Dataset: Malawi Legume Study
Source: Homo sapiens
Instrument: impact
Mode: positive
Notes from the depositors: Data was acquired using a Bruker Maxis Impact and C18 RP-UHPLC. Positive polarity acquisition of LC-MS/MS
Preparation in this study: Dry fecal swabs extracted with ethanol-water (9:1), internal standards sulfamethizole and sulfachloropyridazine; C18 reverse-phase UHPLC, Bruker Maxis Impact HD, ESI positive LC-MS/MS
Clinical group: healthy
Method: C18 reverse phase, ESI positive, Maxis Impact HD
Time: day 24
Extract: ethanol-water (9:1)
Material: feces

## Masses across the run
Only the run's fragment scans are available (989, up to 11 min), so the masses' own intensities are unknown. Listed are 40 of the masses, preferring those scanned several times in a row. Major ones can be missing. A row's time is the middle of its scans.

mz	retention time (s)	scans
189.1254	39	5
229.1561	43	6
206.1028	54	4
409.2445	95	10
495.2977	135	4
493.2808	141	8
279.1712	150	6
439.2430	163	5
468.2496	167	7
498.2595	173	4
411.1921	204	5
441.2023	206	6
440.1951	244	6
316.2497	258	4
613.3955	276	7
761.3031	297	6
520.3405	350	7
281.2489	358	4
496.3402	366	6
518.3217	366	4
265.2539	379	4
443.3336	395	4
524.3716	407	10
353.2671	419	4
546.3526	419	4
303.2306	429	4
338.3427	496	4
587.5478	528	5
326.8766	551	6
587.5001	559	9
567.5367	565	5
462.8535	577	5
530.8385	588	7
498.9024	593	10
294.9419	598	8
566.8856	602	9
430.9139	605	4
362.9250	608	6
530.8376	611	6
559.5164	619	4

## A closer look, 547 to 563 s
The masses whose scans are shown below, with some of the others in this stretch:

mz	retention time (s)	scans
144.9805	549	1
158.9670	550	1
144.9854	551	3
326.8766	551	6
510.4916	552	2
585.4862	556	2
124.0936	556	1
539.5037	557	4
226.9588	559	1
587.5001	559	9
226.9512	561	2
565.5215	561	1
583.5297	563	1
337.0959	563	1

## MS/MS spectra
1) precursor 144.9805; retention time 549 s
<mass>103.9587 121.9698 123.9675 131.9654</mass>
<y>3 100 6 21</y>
Likely inorganic or metal-containing ion. Confidence 0.80.

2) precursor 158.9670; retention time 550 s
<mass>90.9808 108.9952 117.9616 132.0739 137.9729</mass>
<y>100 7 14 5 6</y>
Likely inorganic or metal-containing ion. Confidence 0.80.

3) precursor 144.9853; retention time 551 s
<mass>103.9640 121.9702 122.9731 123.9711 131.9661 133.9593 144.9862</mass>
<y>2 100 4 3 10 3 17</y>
Tentative composition C5H2N2NaS+. Much of the strong signal is not assigned to this ion.

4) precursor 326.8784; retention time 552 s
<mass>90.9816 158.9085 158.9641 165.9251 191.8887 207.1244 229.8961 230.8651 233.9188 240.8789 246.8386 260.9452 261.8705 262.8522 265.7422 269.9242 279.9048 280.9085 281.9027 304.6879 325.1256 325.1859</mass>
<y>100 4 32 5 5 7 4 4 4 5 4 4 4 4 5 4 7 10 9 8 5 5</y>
Likely inorganic or metal-containing ion. Confidence 0.80.

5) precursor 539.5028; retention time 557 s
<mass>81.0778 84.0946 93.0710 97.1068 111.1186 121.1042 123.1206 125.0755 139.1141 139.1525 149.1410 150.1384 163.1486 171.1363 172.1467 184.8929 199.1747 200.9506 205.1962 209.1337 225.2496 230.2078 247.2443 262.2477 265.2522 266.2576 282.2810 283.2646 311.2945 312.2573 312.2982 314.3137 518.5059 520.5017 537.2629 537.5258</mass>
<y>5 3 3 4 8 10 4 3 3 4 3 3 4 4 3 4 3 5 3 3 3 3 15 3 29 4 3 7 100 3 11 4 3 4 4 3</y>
The ion is C34H67O4+. This scan alone may not settle the call. Confidence 0.91.

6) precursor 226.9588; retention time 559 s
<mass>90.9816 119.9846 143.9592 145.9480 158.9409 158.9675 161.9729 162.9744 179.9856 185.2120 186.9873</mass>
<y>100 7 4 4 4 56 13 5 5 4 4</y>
Likely inorganic or metal-containing ion. Confidence 0.80.

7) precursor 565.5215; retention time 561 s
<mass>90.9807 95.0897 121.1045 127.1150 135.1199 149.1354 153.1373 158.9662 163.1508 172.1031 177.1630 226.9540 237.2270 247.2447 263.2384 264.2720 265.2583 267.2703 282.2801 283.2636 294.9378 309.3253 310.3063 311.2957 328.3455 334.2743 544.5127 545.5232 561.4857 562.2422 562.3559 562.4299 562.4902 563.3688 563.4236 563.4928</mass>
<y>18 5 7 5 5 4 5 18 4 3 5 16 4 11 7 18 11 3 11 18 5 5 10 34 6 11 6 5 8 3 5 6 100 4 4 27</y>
Tentative composition C36H69O4+.

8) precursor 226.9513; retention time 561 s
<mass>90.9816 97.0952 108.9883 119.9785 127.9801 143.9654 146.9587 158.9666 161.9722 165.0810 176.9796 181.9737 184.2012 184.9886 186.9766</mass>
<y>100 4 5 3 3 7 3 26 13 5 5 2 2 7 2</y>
Likely salt cluster ion. Confidence 0.80.

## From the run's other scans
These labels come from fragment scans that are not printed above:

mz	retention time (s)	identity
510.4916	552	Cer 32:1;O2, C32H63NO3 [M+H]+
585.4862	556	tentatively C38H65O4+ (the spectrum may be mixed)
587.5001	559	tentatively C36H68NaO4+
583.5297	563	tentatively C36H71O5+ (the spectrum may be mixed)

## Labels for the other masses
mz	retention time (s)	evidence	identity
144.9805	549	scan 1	probably an inorganic or metal-containing ion
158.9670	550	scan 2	probably an inorganic or metal-containing ion
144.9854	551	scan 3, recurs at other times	tentatively C5H2N2NaS+ (the spectrum may be mixed) (perhaps background, or a peak's tail)
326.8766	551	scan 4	probably an inorganic or metal-containing ion
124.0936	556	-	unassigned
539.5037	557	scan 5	probably C34H67O4+
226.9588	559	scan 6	probably an inorganic or metal-containing ion
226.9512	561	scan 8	probably a salt cluster ion
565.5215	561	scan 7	tentatively C36H69O4+
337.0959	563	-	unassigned